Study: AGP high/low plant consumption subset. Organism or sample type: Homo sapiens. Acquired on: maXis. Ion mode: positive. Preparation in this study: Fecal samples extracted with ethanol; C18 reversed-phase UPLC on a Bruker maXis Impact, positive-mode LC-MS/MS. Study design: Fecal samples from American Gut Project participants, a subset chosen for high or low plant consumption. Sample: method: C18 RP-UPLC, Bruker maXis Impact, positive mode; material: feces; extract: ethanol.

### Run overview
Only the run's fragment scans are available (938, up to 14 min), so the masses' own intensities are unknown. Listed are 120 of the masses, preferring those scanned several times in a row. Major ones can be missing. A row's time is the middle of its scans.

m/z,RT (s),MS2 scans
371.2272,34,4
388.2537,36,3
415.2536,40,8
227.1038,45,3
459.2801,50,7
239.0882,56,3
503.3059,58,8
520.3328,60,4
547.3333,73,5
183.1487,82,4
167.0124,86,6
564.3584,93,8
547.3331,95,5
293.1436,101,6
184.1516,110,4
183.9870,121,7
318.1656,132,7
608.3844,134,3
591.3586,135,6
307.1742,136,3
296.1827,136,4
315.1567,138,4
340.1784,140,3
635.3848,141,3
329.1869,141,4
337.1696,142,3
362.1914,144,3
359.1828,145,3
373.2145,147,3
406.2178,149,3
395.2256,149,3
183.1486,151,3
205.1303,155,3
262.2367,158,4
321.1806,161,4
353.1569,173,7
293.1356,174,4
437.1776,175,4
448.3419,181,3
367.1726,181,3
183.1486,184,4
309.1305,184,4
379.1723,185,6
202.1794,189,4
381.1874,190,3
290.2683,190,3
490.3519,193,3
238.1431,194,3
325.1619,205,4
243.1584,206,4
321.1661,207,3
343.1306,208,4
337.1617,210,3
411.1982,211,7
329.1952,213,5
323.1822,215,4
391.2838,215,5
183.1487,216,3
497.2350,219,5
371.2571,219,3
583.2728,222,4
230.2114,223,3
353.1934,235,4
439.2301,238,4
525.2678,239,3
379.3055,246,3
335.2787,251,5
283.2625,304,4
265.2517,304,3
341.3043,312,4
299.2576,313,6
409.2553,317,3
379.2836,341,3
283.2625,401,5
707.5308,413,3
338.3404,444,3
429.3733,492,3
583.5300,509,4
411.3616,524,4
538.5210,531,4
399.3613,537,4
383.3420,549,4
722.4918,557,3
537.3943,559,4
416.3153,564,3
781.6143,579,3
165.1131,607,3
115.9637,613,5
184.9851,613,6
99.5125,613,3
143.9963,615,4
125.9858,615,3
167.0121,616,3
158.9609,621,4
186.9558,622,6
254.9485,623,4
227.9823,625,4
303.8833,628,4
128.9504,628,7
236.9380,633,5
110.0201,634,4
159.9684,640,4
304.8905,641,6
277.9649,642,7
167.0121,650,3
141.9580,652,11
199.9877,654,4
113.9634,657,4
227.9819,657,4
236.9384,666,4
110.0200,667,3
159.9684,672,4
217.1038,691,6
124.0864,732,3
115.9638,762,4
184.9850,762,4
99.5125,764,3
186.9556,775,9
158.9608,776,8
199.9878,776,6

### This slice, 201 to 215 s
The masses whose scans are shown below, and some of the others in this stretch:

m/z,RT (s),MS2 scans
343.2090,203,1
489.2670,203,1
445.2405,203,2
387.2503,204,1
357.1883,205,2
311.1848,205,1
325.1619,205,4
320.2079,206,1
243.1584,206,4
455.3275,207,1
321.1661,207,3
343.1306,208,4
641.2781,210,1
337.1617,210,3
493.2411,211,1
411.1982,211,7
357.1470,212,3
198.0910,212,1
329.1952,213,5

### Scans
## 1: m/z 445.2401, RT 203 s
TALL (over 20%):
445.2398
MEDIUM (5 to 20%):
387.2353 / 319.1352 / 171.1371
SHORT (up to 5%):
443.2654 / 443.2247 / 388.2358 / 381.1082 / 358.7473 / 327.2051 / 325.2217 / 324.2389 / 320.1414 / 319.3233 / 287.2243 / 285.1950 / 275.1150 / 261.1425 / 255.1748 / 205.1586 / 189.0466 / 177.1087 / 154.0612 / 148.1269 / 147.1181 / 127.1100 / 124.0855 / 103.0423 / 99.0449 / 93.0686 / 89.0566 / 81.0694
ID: Best ion formula, uncertain: C20H38NaO9+. Estimated probability 0.55.
Peaks: 81.0694 C6H9+; 171.1371 C10H19O2+; 205.1586 C14H21O+; 255.1748 C18H23O+; 319.1352 C12H24NaO8+ (C8H14O lost); 325.2217 C15H33O7+ (C5H5NaO2 lost); 445.2398 C20H38NaO9+ precursor

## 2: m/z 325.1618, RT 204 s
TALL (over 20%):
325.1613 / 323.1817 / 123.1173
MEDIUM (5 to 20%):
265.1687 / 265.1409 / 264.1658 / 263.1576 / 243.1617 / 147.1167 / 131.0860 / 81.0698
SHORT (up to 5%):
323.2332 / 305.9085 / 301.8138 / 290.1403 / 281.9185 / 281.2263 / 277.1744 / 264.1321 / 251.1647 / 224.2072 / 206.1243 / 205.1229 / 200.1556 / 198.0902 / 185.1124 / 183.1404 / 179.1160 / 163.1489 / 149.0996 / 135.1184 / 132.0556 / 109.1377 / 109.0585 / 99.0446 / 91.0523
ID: Ion formula C15H26NaO6+; adduct and structure open. This scan alone may not settle the call.

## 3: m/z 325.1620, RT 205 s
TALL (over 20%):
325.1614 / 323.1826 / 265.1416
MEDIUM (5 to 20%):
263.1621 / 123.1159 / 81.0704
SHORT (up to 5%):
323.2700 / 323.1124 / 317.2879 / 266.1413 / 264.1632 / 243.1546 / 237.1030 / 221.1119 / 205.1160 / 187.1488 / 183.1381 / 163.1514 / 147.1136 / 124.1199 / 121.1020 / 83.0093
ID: Precursor loses C2H4O2 to 265.1416. By mass alone: 123.1159 C9H15+, 81.0704 C6H9+.

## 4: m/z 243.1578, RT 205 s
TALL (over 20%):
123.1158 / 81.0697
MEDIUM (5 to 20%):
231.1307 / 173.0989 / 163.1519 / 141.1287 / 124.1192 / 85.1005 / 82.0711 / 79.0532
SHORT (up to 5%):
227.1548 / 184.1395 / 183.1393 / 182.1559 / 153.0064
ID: Likely formula C13H22O4 ([M+H]+, ion C13H23O4+). This scan alone may not settle the call. Estimated probability 0.86.
Peaks: 79.0532 C6H7+ (C7H16O4 lost); 81.0697 C6H9+ (C7H14O4 lost); 85.1005 C6H13+ (C7H10O4 lost); 123.1158 C9H15+ (C4H8O4 lost)

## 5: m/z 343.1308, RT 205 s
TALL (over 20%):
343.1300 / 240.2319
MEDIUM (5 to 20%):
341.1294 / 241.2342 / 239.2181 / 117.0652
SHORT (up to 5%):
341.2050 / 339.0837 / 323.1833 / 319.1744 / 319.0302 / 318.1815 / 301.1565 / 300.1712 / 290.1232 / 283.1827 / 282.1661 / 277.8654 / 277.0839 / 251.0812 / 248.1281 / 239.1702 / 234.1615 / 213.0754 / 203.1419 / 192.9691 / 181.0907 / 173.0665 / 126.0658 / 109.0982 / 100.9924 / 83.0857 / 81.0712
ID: By mass alone: 126.0658 C5H8N3O+, 117.0652 C4H9N2O2+.

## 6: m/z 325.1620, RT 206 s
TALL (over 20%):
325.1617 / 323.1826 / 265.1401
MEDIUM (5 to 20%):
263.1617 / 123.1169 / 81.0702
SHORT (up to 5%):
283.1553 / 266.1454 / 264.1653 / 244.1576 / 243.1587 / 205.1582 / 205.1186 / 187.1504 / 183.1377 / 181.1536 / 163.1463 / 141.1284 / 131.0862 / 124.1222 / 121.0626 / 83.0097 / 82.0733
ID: Likely formula C15H26O6 ([M+Na]+, ion C15H26NaO6+). Estimated probability 0.99.
Peaks: 81.0702 C6H9+; 83.0097 C2H4NaO2+; 123.1169 C9H15+; 183.1377 C11H19O2+ (C4H7NaO4 lost); 205.1186 C11H18NaO2+ (C4H8O4 lost); 243.1587 C13H23O4+ (C2H3NaO2 lost); 263.1617 C14H24NaO3+ (CH2O3 lost); 265.1401 C13H22NaO4+ (C2H4O2 lost); 325.1617 C15H26NaO6+ precursor
Possible structures for C15H26O6 [M+Na]+ (probability): 2,2-bis(acetyloxymethyl)heptyl acetate, CCCCCC(COC(C)=O)(COC(C)=O)COC(C)=O (8%); (3,6-diacetyloxy-2,4-dimethylheptyl) acetate, CC(=O)OCC(C)C(OC(C)=O)C(C)CC(C)OC(C)=O (8%); something else (84%)

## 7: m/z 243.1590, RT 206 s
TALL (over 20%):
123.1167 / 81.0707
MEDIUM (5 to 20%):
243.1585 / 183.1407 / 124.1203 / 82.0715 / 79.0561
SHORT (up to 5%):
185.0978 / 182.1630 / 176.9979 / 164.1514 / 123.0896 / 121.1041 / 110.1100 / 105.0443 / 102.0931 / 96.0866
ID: Likely formula C13H22O4 ([M+H]+, ion C13H23O4+). This scan alone may not settle the call. Estimated probability 0.88.
Peaks: 123.1167 C9H15+ (C4H8O4 lost); 243.1585 C13H23O4+ precursor

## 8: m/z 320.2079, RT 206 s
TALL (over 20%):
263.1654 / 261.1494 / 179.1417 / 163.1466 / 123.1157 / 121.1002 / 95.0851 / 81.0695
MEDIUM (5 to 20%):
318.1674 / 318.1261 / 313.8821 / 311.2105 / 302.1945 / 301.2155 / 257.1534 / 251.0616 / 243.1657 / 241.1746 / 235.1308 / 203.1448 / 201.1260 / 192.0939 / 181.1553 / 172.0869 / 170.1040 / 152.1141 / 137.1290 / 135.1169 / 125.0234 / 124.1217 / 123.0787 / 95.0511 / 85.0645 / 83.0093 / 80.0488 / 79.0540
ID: By mass alone: 135.1169 C10H15+, 123.1157 C9H15+, 121.1002 C9H13+, 95.0851 C7H11+, 81.0695 C6H9+, 80.0488 C5H6N+, 79.0540 C6H7+.

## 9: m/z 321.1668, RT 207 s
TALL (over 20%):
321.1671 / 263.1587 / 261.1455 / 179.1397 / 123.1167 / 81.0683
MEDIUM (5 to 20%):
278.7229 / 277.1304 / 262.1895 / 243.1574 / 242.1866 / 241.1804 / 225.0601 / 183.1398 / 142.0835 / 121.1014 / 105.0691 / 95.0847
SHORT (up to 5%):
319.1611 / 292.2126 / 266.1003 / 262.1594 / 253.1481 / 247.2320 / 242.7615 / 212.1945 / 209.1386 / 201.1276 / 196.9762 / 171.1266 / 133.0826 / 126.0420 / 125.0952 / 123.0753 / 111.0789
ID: Best ion formula, uncertain: C16H26NaO5+. Estimated probability 0.53.
Peaks: 95.0847 C7H11+; 105.0691 C8H9+; 121.1014 C9H13+; 123.1167 C9H15+ (C7H11NaO5 lost); 125.0952 C8H13O+ (C8H13NaO4 lost); 179.1397 C10H20NaO+ (C6H6O4 lost); 241.1804 C14H25O3+ (C2HNaO2 lost); 261.1455 C14H22NaO3+ (C2H4O2 lost)

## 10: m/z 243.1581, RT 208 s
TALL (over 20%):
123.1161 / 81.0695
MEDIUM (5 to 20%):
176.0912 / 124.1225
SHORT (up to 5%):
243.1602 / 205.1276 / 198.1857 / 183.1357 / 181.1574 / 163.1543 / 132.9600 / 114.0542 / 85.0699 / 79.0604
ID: Likely formula C13H22O4 ([M+H]+, ion C13H23O4+). This scan alone may not settle the call. Estimated probability 0.87.
Peaks: 81.0695 C6H9+ (C7H14O4 lost); 123.1161 C9H15+ (C4H8O4 lost); 243.1602 C13H23O4+ precursor

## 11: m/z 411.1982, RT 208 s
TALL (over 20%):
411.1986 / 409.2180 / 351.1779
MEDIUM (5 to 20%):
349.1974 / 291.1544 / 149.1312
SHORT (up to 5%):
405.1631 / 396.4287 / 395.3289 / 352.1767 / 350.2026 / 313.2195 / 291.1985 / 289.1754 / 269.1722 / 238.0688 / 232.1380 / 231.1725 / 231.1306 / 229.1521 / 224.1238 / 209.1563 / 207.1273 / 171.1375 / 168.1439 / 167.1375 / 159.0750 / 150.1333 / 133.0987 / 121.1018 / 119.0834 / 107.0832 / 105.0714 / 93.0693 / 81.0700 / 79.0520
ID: Likely formula C19H32O8 ([M+Na]+, ion C19H32NaO8+). Estimated probability 0.95. Class: Carboxylic acids and derivatives.
Peaks: 81.0700 C6H9+; 93.0693 C7H9+; 149.1312 C11H17+; 171.1375 C10H19O2+; 289.1754 C16H26NaO3+ (C3H6O5 lost); 291.1544 C15H24NaO4+ (C4H8O4 lost); 349.1974 C18H30NaO5+ (CH2O3 lost); 351.1779 C17H28NaO6+ (C2H4O2 lost); 411.1986 C19H32NaO8+ precursor

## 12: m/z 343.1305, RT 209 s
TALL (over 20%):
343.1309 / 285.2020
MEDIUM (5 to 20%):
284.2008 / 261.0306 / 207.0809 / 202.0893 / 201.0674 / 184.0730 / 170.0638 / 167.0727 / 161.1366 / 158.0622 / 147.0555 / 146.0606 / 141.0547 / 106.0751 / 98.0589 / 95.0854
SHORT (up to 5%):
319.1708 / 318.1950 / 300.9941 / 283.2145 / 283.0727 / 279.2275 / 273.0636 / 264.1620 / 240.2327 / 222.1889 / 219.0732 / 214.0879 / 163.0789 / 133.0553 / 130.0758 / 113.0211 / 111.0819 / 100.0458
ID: Precursor loses C5H7NO3 to 214.0879. By mass alone: 141.0547 C7H9O3+, 95.0854 C7H11+.

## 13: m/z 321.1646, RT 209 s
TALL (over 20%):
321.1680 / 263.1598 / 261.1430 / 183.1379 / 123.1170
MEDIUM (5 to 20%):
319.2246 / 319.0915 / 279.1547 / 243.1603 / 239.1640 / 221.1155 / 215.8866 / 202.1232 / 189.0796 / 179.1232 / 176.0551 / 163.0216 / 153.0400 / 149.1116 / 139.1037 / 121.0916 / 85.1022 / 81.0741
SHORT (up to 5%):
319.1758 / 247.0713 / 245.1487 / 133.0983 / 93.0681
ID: Precursor loses C2H2O to 279.1547, C2H4O2 to 261.1430. By mass alone: 123.1170 C9H15+. Formula candidates: C13H25N2O7+ 0.08.

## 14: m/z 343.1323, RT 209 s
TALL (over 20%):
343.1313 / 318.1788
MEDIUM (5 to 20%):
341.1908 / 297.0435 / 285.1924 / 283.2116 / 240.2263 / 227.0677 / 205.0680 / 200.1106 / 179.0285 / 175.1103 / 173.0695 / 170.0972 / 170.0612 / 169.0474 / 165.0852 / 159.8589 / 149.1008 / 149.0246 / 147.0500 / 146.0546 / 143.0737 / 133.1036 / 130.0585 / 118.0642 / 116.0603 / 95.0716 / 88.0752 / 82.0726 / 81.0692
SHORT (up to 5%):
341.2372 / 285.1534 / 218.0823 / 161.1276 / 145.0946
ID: By mass alone: 118.0642 C8H8N+, 88.0752 C4H10NO+, 81.0692 C6H9+.

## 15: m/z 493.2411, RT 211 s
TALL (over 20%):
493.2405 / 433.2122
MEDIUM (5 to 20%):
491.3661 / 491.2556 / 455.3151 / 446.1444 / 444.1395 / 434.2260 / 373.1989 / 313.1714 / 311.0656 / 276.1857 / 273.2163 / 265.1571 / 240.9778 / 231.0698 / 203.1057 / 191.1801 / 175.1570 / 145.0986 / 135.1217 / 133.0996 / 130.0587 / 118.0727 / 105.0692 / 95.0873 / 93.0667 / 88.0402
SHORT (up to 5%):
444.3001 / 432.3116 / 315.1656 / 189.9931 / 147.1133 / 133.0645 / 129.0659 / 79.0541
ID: By mass alone: 105.0692 C8H9+, 79.0541 C6H7+.

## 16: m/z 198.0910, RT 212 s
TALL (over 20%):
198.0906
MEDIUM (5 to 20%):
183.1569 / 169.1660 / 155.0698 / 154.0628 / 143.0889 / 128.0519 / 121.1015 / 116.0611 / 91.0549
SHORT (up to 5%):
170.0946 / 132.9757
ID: Best ion formula, uncertain: C13H12NO+. This scan alone may not settle the call.

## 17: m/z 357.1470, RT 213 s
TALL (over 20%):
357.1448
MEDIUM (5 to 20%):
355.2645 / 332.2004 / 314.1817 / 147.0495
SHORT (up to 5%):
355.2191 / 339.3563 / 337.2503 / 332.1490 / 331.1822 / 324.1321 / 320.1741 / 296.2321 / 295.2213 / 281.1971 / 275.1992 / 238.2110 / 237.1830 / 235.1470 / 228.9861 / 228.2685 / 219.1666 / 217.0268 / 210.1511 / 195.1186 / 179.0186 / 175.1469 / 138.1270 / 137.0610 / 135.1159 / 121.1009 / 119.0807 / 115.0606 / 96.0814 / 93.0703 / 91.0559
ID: By mass alone: 138.1270 C9H16N+, 135.1159 C10H15+, 121.1009 C9H13+, 119.0807 C4H11N2O2+, 96.0814 C6H10N+, 93.0703 C7H9+.

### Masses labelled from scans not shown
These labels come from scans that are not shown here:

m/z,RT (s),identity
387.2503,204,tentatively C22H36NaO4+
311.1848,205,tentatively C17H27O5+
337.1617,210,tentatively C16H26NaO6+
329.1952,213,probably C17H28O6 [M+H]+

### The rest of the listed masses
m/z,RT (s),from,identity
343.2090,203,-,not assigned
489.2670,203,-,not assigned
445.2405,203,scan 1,tentatively C20H38NaO9+
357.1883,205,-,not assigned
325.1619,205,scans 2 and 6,probably C15H26O6 [M+Na]+
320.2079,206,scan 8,not assigned
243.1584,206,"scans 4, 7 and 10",probably C13H22O4 [M+H]+
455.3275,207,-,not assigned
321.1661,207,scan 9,tentatively C16H26NaO5+
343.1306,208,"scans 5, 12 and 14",not assigned
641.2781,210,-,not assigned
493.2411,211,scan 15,not assigned
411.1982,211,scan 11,probably C19H32O8 [M+Na]+
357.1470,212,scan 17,not assigned
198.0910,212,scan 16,tentatively C13H12NO+